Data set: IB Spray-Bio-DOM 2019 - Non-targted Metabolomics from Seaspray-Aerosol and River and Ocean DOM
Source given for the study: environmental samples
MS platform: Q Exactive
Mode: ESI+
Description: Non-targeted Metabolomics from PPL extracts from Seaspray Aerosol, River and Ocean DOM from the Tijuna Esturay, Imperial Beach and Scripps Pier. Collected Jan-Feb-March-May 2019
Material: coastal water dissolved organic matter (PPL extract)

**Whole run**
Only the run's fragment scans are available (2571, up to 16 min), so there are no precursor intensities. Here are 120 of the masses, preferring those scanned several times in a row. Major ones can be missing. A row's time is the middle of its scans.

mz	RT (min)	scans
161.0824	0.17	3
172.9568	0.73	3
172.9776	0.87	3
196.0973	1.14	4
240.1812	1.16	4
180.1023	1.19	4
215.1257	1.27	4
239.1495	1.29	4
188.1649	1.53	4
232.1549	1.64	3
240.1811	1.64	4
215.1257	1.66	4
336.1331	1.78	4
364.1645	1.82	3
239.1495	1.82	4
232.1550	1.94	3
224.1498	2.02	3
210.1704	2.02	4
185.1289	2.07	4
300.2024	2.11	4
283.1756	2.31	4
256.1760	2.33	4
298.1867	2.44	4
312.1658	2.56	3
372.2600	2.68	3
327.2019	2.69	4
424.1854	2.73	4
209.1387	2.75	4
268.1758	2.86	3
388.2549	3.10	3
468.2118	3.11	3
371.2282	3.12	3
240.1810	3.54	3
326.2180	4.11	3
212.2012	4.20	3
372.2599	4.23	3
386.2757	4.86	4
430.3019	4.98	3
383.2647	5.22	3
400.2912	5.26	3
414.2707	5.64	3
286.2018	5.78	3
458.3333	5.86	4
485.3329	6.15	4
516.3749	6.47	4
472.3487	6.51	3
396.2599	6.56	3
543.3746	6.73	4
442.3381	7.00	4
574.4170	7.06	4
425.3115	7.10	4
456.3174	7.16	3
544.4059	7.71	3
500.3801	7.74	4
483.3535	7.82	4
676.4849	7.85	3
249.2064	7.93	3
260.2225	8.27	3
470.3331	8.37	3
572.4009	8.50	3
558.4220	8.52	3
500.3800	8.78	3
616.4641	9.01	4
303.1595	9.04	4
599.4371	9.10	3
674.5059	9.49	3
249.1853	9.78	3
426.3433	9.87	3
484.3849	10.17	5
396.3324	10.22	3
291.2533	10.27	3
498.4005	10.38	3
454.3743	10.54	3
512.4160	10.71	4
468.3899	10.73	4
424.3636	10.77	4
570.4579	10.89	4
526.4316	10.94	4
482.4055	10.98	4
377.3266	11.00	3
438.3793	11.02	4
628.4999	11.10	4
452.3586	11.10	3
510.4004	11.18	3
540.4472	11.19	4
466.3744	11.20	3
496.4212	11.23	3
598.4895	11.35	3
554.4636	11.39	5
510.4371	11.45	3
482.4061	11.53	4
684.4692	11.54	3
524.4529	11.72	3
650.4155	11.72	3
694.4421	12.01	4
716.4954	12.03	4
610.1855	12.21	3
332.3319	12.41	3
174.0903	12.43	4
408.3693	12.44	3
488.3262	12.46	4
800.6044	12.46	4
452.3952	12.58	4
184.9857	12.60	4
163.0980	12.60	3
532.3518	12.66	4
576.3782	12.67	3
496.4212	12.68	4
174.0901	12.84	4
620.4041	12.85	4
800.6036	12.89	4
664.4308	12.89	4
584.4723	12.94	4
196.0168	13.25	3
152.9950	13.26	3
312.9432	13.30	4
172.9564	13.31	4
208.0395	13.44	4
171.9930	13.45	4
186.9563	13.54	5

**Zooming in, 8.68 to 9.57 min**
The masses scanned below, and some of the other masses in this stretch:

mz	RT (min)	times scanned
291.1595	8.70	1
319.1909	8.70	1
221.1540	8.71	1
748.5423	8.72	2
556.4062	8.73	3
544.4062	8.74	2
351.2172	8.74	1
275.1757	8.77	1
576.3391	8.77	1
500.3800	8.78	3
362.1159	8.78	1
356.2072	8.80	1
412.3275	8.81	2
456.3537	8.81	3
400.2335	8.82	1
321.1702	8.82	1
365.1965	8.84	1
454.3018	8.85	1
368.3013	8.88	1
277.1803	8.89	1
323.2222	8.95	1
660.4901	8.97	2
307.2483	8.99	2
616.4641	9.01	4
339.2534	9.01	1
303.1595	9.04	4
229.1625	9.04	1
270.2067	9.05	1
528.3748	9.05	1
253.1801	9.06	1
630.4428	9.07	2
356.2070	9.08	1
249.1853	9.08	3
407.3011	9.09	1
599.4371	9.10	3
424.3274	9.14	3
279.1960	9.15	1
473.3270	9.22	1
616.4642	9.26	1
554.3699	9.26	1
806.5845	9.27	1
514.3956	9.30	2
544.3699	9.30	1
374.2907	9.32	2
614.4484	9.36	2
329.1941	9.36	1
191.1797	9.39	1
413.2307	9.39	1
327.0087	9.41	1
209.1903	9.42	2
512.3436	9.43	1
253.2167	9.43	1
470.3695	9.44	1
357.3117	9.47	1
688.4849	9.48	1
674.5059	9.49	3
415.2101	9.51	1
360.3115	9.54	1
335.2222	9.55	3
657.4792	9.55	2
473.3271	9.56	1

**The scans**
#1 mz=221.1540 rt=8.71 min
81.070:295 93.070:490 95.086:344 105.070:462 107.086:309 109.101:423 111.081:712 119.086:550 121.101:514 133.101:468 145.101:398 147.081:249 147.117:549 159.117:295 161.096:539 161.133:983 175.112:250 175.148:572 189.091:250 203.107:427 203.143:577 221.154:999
The ion is C14H21O2+.
Assigned peaks:
m/z 81.070 C6H9+
m/z 93.070 C7H9+
m/z 95.086 C7H11+
m/z 105.070 C8H9+
m/z 107.086 C8H11+
m/z 109.101 C8H13+
m/z 111.081 C7H11O+
m/z 119.086 C9H11+
m/z 121.101 C9H13+
m/z 145.101 C11H13+ (C3H8O2 lost)
m/z 147.081 C10H11O+ (C4H10O lost)
m/z 147.117 C11H15+ (C3H6O2 lost)
m/z 159.117 C12H15+ (C2H6O2 lost)
m/z 161.096 C11H13O+ (C3H8O lost)
m/z 161.133 C12H17+ (C2H4O2 lost)
m/z 175.112 C12H15O+ (C2H6O lost)
m/z 175.148 C13H19+ (CH2O2 lost)
m/z 203.143 C14H19O+ (H2O lost)
m/z 221.154 C14H21O2+ precursor

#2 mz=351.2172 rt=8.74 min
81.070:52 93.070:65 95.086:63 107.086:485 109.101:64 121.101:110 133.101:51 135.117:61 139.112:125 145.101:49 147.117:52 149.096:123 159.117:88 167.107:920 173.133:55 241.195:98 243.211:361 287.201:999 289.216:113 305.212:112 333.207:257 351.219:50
The ion is C20H31O5+.
Assigned peaks:
m/z 81.070 C6H9+
m/z 93.070 C7H9+
m/z 95.086 C7H11+
m/z 107.086 C8H11+
m/z 109.101 C8H13+
m/z 121.101 C9H13+
m/z 135.117 C10H15+
m/z 139.112 C9H15O+
m/z 145.101 C11H13+
m/z 147.117 C11H15+
m/z 149.096 C10H13O+
m/z 159.117 C12H15+
m/z 167.107 C10H15O2+
m/z 173.133 C13H17+
m/z 241.195 C18H25+
m/z 243.211 C18H27+
m/z 287.201 C19H27O2+ (CH2O2 + H2O lost)
m/z 289.216 C19H29O2+ (CH2O3 lost)
m/z 305.212 C19H29O3+ (CH2O2 lost)
m/z 333.207 C20H29O4+ (H2O lost)
m/z 351.219 C20H31O5+ precursor

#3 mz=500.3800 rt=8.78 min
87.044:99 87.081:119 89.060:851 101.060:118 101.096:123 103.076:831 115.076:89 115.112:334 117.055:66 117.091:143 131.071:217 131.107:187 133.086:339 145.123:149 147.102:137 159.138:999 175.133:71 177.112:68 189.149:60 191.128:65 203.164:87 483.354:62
Ion C24H54NO9+, likely [M+NH4]+ of C24H50O9; structure open.
Assigned peaks:
m/z 87.044 C4H7O2+
m/z 87.081 C5H11O+
m/z 89.060 C4H9O2+
m/z 101.060 C5H9O2+
m/z 101.096 C6H13O+
m/z 103.076 C5H11O2+
m/z 115.076 C6H11O2+
m/z 115.112 C7H15O+
m/z 117.055 C5H9O3+
m/z 117.091 C6H13O2+
m/z 131.071 C6H11O3+
m/z 131.107 C7H15O2+
m/z 145.123 C8H17O2+
m/z 147.102 C7H15O3+
m/z 159.138 C9H19O2+
m/z 175.133 C9H19O3+
m/z 177.112 C8H17O4+
m/z 189.149 C10H21O3+
m/z 191.128 C9H19O4+
m/z 203.164 C11H23O3+
m/z 483.354 C24H51O9+ (NH3 lost)

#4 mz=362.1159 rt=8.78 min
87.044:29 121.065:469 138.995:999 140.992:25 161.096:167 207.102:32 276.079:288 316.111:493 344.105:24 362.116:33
[M+H]+, C19H20ClNO4, CC(C)(Oc1ccc(CCNC(=O)c2ccc(Cl)cc2)cc1)C(=O)O, bezafibrate [level 2].
Assigned peaks:
m/z 87.044 C4H7O2+ (piece *C(C)(C)C(=O)O)
m/z 121.065 C8H9O+
m/z 138.995 C7H4ClO+ (piece *C(=O)c1ccc(Cl)cc1)
m/z 161.096 C11H13O+
m/z 207.102 C12H15O3+ (piece *CCc1ccc(OC(C)(C)C(=O)O)cc1)
m/z 276.079 C15H15ClNO2+ (piece *Oc1ccc(CCNC(=O)c2ccc(Cl)cc2)cc1)
m/z 316.111 C18H19ClNO2+ (CH2O2 lost)
m/z 344.105 C19H19ClNO3+ (H2O lost)
m/z 362.116 C19H21ClNO4+ precursor

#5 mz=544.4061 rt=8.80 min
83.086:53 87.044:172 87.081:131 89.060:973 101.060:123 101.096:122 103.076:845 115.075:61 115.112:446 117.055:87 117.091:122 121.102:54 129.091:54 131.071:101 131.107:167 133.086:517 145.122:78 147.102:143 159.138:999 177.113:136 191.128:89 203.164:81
Ion C26H58NO10+, likely [M+NH4]+ of C26H54O10; structure open. Class: Organooxygen compounds.
Assigned peaks:
m/z 83.086 C6H11+
m/z 87.044 C4H7O2+
m/z 87.081 C5H11O+
m/z 89.060 C4H9O2+
m/z 101.060 C5H9O2+
m/z 101.096 C6H13O+
m/z 103.076 C5H11O2+
m/z 115.075 C6H11O2+
m/z 115.112 C7H15O+
m/z 117.055 C5H9O3+
m/z 117.091 C6H13O2+
m/z 121.102 C9H13+
m/z 129.091 C7H13O2+
m/z 131.071 C6H11O3+
m/z 131.107 C7H15O2+
m/z 145.122 C8H17O2+
m/z 147.102 C7H15O3+
m/z 159.138 C9H19O2+
m/z 177.113 C8H17O4+
m/z 191.128 C9H19O4+
m/z 203.164 C11H23O3+

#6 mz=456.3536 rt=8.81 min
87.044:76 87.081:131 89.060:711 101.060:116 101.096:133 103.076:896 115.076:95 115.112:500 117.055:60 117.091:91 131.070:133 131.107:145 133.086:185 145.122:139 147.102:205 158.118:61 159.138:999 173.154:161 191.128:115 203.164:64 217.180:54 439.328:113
Ion C22H50NO8+, likely [M+NH4]+ of C22H46O8; structure open.
Assigned peaks:
m/z 87.044 C4H7O2+
m/z 87.081 C5H11O+
m/z 89.060 C4H9O2+
m/z 101.060 C5H9O2+
m/z 101.096 C6H13O+
m/z 103.076 C5H11O2+
m/z 115.076 C6H11O2+
m/z 115.112 C7H15O+
m/z 117.055 C5H9O3+
m/z 117.091 C6H13O2+
m/z 131.070 C6H11O3+
m/z 131.107 C7H15O2+
m/z 145.122 C8H17O2+
m/z 147.102 C7H15O3+
m/z 158.118 C8H16NO2+
m/z 159.138 C9H19O2+
m/z 173.154 C10H21O2+
m/z 191.128 C9H19O4+
m/z 203.164 C11H23O3+
m/z 217.180 C12H25O3+
m/z 439.328 C22H47O8+ (NH3 lost)

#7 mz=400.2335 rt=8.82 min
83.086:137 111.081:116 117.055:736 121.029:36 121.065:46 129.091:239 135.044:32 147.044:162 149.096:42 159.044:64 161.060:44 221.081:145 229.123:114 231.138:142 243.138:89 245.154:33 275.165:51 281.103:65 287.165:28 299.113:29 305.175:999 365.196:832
Ion C20H34NO7+, likely [M+NH4]+ of C20H30O7; structure open.
Assigned peaks:
m/z 83.086 C6H11+
m/z 111.081 C7H11O+
m/z 117.055 C5H9O3+
m/z 121.065 C8H9O+
m/z 129.091 C7H13O2+
m/z 147.044 C9H7O2+
m/z 149.096 C10H13O+
m/z 159.044 C10H7O2+
m/z 161.060 C10H9O2+
m/z 275.165 C17H23O3+
m/z 305.175 C18H25O4+
m/z 365.196 C20H29O6+ (H2O + NH3 lost)

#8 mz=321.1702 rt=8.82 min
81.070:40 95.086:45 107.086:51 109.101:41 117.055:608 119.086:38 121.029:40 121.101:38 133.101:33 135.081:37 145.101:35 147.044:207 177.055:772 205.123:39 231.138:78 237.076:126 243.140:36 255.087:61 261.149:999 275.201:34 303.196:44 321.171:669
The ion is C18H25O5+.
Assigned peaks:
m/z 95.086 C7H11+
m/z 107.086 C8H11+
m/z 109.101 C8H13+
m/z 117.055 C5H9O3+
m/z 121.029 C7H5O2+
m/z 147.044 C9H7O2+
m/z 177.055 C10H9O3+
m/z 231.138 C15H19O2+ (C3H6O3 lost)
m/z 237.076 C12H13O5+ (C6H12 lost)
m/z 261.149 C16H21O3+ (C2H4O2 lost)
m/z 321.171 C18H25O5+ precursor

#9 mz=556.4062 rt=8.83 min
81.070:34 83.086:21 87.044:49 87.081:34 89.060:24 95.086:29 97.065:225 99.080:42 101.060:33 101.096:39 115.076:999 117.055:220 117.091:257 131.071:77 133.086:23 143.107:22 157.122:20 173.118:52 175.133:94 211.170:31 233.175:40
Ion C27H58NO10+, likely [M+NH4]+ of C27H54O10; structure open.
Assigned peaks:
m/z 87.044 C4H7O2+
m/z 97.065 C6H9O+
m/z 99.080 C6H11O+
m/z 115.076 C6H11O2+
m/z 117.055 C5H9O3+
m/z 117.091 C6H13O2+
m/z 131.071 C6H11O3+
m/z 173.118 C9H17O3+
m/z 175.133 C9H19O3+

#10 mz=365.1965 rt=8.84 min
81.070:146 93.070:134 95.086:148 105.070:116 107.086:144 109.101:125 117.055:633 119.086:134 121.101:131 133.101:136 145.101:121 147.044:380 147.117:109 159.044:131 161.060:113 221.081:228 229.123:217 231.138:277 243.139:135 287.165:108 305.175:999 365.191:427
Appears at about the same time as scan 7, and together they fit one molecule, C20H30O7, as [M+NH4]+ there and [M+H-H2O]+ here. That would make the ion C20H29O6+.
Assigned peaks:
m/z 81.070 C6H9+
m/z 93.070 C7H9+
m/z 95.086 C7H11+
m/z 105.070 C8H9+
m/z 107.086 C8H11+
m/z 109.101 C8H13+
m/z 117.055 C5H9O3+
m/z 119.086 C9H11+
m/z 121.101 C9H13+
m/z 145.101 C11H13+
m/z 147.044 C9H7O2+
m/z 147.117 C11H15+
m/z 159.044 C10H7O2+
m/z 161.060 C10H9O2+
m/z 221.081 C12H13O4+
m/z 229.123 C15H17O2+
m/z 231.138 C15H19O2+
m/z 243.139 C16H19O2+
m/z 287.165 C18H23O3+ (C2H6O3 lost)
m/z 305.175 C18H25O4+ (C2H4O2 lost)

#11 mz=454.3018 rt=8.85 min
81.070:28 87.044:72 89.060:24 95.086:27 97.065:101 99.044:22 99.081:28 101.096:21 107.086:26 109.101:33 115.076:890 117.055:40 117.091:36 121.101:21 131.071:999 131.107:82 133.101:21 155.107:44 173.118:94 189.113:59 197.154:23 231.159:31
The ion is C21H44NO9+. This ion alone may not settle the call.
Assigned peaks:
m/z 87.044 C4H7O2+
m/z 97.065 C6H9O+
m/z 115.076 C6H11O2+
m/z 117.055 C5H9O3+
m/z 131.071 C6H11O3+
m/z 131.107 C7H15O2+
m/z 155.107 C9H15O2+
m/z 173.118 C9H17O3+
m/z 189.113 C9H17O4+

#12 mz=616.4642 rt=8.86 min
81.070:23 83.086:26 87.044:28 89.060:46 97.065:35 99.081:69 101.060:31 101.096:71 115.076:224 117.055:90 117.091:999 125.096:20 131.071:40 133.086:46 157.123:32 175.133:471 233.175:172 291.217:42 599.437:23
[M+NH4]+ of C30H62O11: PPG (10), CC(O)COC(C)COC(C)COC(C)COC(C)COC(C)COC(C)COC(C)COC(C)COC(C)CO, or an isomer much like it.
Assigned peaks:
m/z 89.060 C4H9O2+
m/z 99.081 C6H11O+
m/z 101.096 C6H13O+
m/z 115.076 C6H11O2+
m/z 117.055 C5H9O3+
m/z 117.091 C6H13O2+
m/z 131.071 C6H11O3+
m/z 175.133 C9H19O3+
m/z 233.175 C12H25O4+
m/z 291.217 C15H31O5+
Possible structures for C30H62O11 [M+NH4]+ (probability):
PPG (10), CC(O)COC(C)COC(C)COC(C)COC(C)COC(C)COC(C)COC(C)COC(C)COC(C)CO: 0.47
CC(O)COC(C)COC(C)COC(C)COC(C)COCC(C)OCC(C)OCC(C)OCC(C)OCC(C)O: 0.10
none of these: 0.43

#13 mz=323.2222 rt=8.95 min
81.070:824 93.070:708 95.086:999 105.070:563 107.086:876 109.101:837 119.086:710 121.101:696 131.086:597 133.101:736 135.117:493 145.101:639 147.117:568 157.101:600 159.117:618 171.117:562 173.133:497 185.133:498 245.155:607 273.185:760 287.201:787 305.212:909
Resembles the [M+H]+ spectrum of androstanedione (CC12CCC3C(CCC4CC(=O)CCC43C)C1CCC2=O, m/z 289.2162); the precursor differs by +H2O2. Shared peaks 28, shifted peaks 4. That gives C19H30O4 ([M+H]+). The link is tentative.
Assigned peaks:
m/z 81.070 C6H9+
m/z 93.070 C7H9+
m/z 95.086 C7H11+
m/z 105.070 C8H9+
m/z 107.086 C8H11+
m/z 109.101 C8H13+
m/z 119.086 C9H11+
m/z 121.101 C9H13+
m/z 131.086 C10H11+
m/z 135.117 C10H15+
m/z 145.101 C11H13+
m/z 147.117 C11H15+
m/z 157.101 C12H13+
m/z 159.117 C12H15+
m/z 171.117 C13H15+
m/z 173.133 C13H17+
m/z 245.155 C16H21O2+
m/z 287.201 C19H27O2+ (2 H2O lost)
m/z 305.212 C19H29O3+ (H2O lost)

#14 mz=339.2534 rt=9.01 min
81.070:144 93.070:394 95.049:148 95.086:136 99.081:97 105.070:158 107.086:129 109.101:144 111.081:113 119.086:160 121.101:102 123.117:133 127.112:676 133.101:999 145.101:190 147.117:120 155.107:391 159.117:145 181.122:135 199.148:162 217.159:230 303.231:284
The ion is C20H35O4+.
Assigned peaks:
m/z 81.070 C6H9+
m/z 93.070 C7H9+
m/z 95.049 C6H7O+
m/z 95.086 C7H11+
m/z 99.081 C6H11O+
m/z 105.070 C8H9+
m/z 107.086 C8H11+
m/z 109.101 C8H13+
m/z 111.081 C7H11O+
m/z 119.086 C9H11+
m/z 121.101 C9H13+
m/z 123.117 C9H15+
m/z 127.112 C8H15O+
m/z 145.101 C11H13+
m/z 147.117 C11H15+
m/z 155.107 C9H15O2+
m/z 159.117 C12H15+
m/z 181.122 C11H17O2+
m/z 303.231 C20H31O2+ (2 H2O lost)

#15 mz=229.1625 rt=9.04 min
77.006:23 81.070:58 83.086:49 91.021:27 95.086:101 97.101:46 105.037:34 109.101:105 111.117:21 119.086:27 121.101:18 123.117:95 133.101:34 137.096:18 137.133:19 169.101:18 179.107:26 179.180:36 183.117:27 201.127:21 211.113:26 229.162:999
Ion C13H25OS+, likely [M+H]+ of C13H24OS; structure open.
Assigned peaks:
m/z 77.006 C2H5OS+
m/z 81.070 C6H9+
m/z 83.086 C6H11+
m/z 91.021 C3H7OS+
m/z 95.086 C7H11+
m/z 97.101 C7H13+
m/z 105.037 C4H9OS+
m/z 109.101 C8H13+
m/z 111.117 C8H15+
m/z 119.086 C9H11+
m/z 121.101 C9H13+
m/z 123.117 C9H15+
m/z 137.096 C9H13O+
m/z 137.133 C10H17+ (C3H8OS lost)
m/z 179.180 C13H23+ (H2OS lost)
m/z 229.162 C13H25OS+ precursor

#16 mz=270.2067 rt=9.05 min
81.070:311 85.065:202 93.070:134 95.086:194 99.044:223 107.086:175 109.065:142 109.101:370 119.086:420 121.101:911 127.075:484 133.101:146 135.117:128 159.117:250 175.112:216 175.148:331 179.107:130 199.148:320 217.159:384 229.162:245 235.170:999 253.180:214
The ion is C15H28NO3+.
Assigned peaks:
m/z 81.070 C6H9+
m/z 85.065 C5H9O+
m/z 93.070 C7H9+
m/z 95.086 C7H11+
m/z 99.044 C5H7O2+
m/z 107.086 C8H11+
m/z 109.065 C7H9O+
m/z 109.101 C8H13+
m/z 119.086 C9H11+
m/z 121.101 C9H13+
m/z 127.075 C7H11O2+
m/z 135.117 C10H15+
m/z 159.117 C12H15+
m/z 175.112 C12H15O+
m/z 175.148 C13H19+
m/z 199.148 C15H19+
m/z 217.159 C15H21O+ (2 H2O + NH3 lost)
m/z 235.170 C15H23O2+ (H2O + NH3 lost)
m/z 253.180 C15H25O3+ (NH3 lost)

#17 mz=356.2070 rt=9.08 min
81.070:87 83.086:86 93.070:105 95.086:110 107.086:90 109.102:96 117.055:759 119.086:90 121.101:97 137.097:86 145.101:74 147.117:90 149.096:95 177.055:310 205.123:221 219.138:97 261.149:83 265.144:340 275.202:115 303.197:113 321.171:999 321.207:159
Ion C18H30NO6+, likely [M+NH4]+ of C18H26O6; structure open.
Assigned peaks:
m/z 81.070 C6H9+
m/z 83.086 C6H11+
m/z 93.070 C7H9+
m/z 95.086 C7H11+
m/z 107.086 C8H11+
m/z 109.102 C8H13+
m/z 117.055 C5H9O3+
m/z 119.086 C9H11+
m/z 121.101 C9H13+
m/z 137.097 C9H13O+
m/z 145.101 C11H13+
m/z 147.117 C11H15+
m/z 149.096 C10H13O+
m/z 177.055 C10H9O3+
m/z 205.123 C13H17O2+
m/z 219.138 C14H19O2+
m/z 261.149 C16H21O3+
m/z 265.144 C15H21O4+ (C3H9NO2 lost)

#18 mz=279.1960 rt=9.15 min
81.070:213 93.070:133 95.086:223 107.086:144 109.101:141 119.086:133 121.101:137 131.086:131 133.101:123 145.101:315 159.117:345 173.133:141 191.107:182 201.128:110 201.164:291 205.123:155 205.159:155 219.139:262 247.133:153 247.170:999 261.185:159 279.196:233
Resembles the [M+H]+ spectrum of Methyl jasmonate (CCC=CCC1C(=O)CCC1CC(=O)OC, m/z 225.1485); the precursor differs by +C4H6. 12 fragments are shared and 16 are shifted. Likely C17H26O3, observed as [M+H]+. Treat the relationship as a lead only.
Assigned peaks:
m/z 81.070 C6H9+
m/z 93.070 C7H9+
m/z 95.086 C7H11+
m/z 107.086 C8H11+
m/z 109.101 C8H13+
m/z 119.086 C9H11+
m/z 121.101 C9H13+
m/z 131.086 C10H11+
m/z 145.101 C11H13+
m/z 159.117 C12H15+
m/z 173.133 C13H17+
m/z 191.107 C12H15O2+ (C5H12O lost)
m/z 201.164 C15H21+ (C2H6O3 lost)
m/z 205.123 C13H17O2+ (C4H10O lost)
m/z 205.159 C14H21O+ (C3H6O2 lost)
m/z 219.139 C14H19O2+ (C3H8O lost)
m/z 247.170 C16H23O2+ (CH4O lost)
m/z 261.185 C17H25O2+ (H2O lost)
m/z 279.196 C17H27O3+ precursor

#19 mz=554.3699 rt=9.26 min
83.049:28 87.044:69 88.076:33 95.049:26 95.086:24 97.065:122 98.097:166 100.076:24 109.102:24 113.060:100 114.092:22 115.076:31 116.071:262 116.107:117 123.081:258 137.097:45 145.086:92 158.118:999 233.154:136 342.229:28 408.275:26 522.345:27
The ion is C30H52NO8+. Class: Organooxygen compounds.
Assigned peaks:
m/z 87.044 C4H7O2+
m/z 97.065 C6H9O+
m/z 98.097 C6H12N+
m/z 113.060 C6H9O2+
m/z 116.071 C5H10NO2+
m/z 116.107 C6H14NO+
m/z 123.081 C8H11O+
m/z 137.097 C9H13O+
m/z 145.086 C7H13O3+
m/z 158.118 C8H16NO2+
m/z 233.154 C15H21O2+

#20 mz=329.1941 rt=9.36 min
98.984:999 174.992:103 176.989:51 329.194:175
Ion C15H30NaO6+, likely [M+Na]+ of C15H30O6; structure open. This ion alone may not settle the call.

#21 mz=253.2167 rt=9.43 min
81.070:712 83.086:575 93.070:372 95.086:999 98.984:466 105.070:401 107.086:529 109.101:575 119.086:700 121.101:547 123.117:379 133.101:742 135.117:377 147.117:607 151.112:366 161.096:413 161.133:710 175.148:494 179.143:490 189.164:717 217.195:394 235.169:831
The ion is C16H29O2+.
Assigned peaks:
m/z 81.070 C6H9+
m/z 83.086 C6H11+
m/z 93.070 C7H9+
m/z 95.086 C7H11+
m/z 105.070 C8H9+
m/z 107.086 C8H11+
m/z 109.101 C8H13+
m/z 119.086 C9H11+
m/z 121.101 C9H13+
m/z 123.117 C9H15+
m/z 135.117 C10H15+
m/z 151.112 C10H15O+
m/z 175.148 C13H19+
m/z 179.143 C12H19O+ (C4H10O lost)
m/z 189.164 C14H21+
m/z 217.195 C16H25+ (2 H2O lost)

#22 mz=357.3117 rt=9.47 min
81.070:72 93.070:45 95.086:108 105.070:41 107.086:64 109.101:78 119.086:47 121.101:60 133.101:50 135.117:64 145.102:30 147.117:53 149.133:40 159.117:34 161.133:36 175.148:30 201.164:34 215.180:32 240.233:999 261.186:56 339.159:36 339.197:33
Best ion formula, uncertain: C20H41N2O3+. This ion alone may not settle the call.
Assigned peaks:
m/z 81.070 C6H9+
m/z 93.070 C7H9+
m/z 95.086 C7H11+
m/z 105.070 C8H9+
m/z 107.086 C8H11+
m/z 109.101 C8H13+
m/z 119.086 C9H11+
m/z 121.101 C9H13+
m/z 135.117 C10H15+
m/z 147.117 C11H15+
m/z 240.233 C15H30NO+

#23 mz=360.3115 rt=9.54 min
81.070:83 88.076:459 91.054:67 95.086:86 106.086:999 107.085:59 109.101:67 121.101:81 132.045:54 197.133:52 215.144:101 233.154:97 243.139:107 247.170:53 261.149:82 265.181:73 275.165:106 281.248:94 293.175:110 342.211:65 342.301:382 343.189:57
Ion C20H42NO4+, likely [M+H]+ of C20H41NO4; structure open.
Assigned peaks:
m/z 81.070 C6H9+
m/z 88.076 C4H10NO+
m/z 91.054 C7H7+
m/z 95.086 C7H11+
m/z 106.086 C4H12NO2+
m/z 107.085 C8H11+
m/z 109.101 C8H13+
m/z 121.101 C9H13+
m/z 281.248 C18H33O2+
m/z 342.301 C20H40NO3+ (H2O lost)
Possible structures for C20H41NO4 [M+H]+ (probability):
16-hydroxy-N,N-bis(2-hydroxyethyl)hexadecanamide, O=C(CCCCCCCCCCCCCCCO)N(CCO)CCO: 0.51
none of these: 0.49

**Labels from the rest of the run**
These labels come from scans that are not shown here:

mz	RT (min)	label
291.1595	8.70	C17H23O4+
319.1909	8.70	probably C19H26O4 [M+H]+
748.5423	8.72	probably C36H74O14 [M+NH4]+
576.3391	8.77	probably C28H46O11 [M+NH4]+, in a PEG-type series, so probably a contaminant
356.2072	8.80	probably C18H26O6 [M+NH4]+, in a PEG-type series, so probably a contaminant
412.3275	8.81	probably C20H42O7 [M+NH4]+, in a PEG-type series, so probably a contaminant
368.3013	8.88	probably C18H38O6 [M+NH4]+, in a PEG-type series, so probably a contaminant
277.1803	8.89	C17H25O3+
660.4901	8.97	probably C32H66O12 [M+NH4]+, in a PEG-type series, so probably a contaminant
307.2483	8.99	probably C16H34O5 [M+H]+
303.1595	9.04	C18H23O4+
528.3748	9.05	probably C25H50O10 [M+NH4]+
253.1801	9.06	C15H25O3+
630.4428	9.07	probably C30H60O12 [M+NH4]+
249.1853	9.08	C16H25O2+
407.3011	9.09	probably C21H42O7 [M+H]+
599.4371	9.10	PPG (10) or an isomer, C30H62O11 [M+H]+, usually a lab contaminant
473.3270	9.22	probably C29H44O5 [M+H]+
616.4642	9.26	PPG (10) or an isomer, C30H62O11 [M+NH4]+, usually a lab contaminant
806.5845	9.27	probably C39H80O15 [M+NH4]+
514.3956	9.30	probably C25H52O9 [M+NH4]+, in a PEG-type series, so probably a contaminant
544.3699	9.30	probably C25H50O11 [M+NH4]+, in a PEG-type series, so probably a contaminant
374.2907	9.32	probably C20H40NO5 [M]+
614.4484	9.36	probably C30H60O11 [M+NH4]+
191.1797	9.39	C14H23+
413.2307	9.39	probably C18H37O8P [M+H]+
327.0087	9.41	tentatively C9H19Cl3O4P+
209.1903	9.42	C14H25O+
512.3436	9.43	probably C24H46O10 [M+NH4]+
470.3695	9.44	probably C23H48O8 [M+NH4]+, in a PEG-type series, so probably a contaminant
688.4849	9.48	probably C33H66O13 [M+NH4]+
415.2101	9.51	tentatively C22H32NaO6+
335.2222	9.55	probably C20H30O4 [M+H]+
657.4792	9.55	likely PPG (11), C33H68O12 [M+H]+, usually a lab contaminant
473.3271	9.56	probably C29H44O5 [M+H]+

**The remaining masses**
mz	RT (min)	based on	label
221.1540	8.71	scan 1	C14H21O2+
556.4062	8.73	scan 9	probably C27H54O10 [M+NH4]+
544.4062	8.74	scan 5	probably C26H54O10 [M+NH4]+, in a PEG-type series, so probably a contaminant
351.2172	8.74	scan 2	C20H31O5+
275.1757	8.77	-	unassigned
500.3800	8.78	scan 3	probably C24H50O9 [M+NH4]+, in a PEG-type series, so probably a contaminant
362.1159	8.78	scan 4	putatively bezafibrate, C19H20ClNO4 [M+H]+
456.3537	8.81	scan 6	probably C22H46O8 [M+NH4]+, in a PEG-type series, so probably a contaminant
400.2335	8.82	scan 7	probably C20H30O7 [M+NH4]+, in a PEG-type series, so probably a contaminant
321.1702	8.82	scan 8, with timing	probably [M+H-H2O]+ of the molecule that gives 356.2072 (C18H26O6), in a PEG-type series, so probably a contaminant
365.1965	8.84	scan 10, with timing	probably [M+H-H2O]+ of the molecule that gives 400.2335 (C20H30O7), in a PEG-type series, so probably a contaminant
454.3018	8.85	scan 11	probably C21H44NO9+
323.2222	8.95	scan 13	probably C19H30O4 [M+H]+
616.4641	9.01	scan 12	PPG (10) or an isomer, C30H62O11 [M+NH4]+, usually a lab contaminant
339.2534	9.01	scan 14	C20H35O4+
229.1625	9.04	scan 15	probably C13H24OS [M+H]+
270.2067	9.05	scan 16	C15H28NO3+
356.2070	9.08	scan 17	probably C18H26O6 [M+NH4]+, in a PEG-type series, so probably a contaminant
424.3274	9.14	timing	probably [M+NH4]+ of the molecule that gives 407.3011 (C21H42O7)
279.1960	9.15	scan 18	probably C17H26O3 [M+H]+
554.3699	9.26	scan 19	C30H52NO8+
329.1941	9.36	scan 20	probably C15H30O6 [M+Na]+
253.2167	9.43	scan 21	C16H29O2+
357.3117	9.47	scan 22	tentatively C20H41N2O3+
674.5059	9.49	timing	probably [M+NH4]+ of the molecule that gives 657.4792 (likely PPG (11)), usually a lab contaminant
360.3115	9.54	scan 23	probably C20H41NO4 [M+H]+

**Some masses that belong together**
- At 8.80 min, 2 masses probably come from one molecule, C18H26O6, in a PEG-type series, so probably a contaminant: 356.2072 [M+NH4]+ and 321.1702 [M+H-H2O]+.
- At 8.82 min, 2 masses probably come from one molecule, C20H30O7, in a PEG-type series, so probably a contaminant: 400.2335 [M+NH4]+ and 365.1965 [M+H-H2O]+.
- At 9.09 min, 2 masses probably come from one molecule, C21H42O7: 407.3011 [M+H]+ and 424.3274 [M+NH4]+.
- At 9.55 min, 2 masses probably come from one molecule, likely PPG (11) (C33H68O12), usually a lab contaminant: 657.4792 [M+H]+ and 674.5059 [M+NH4]+.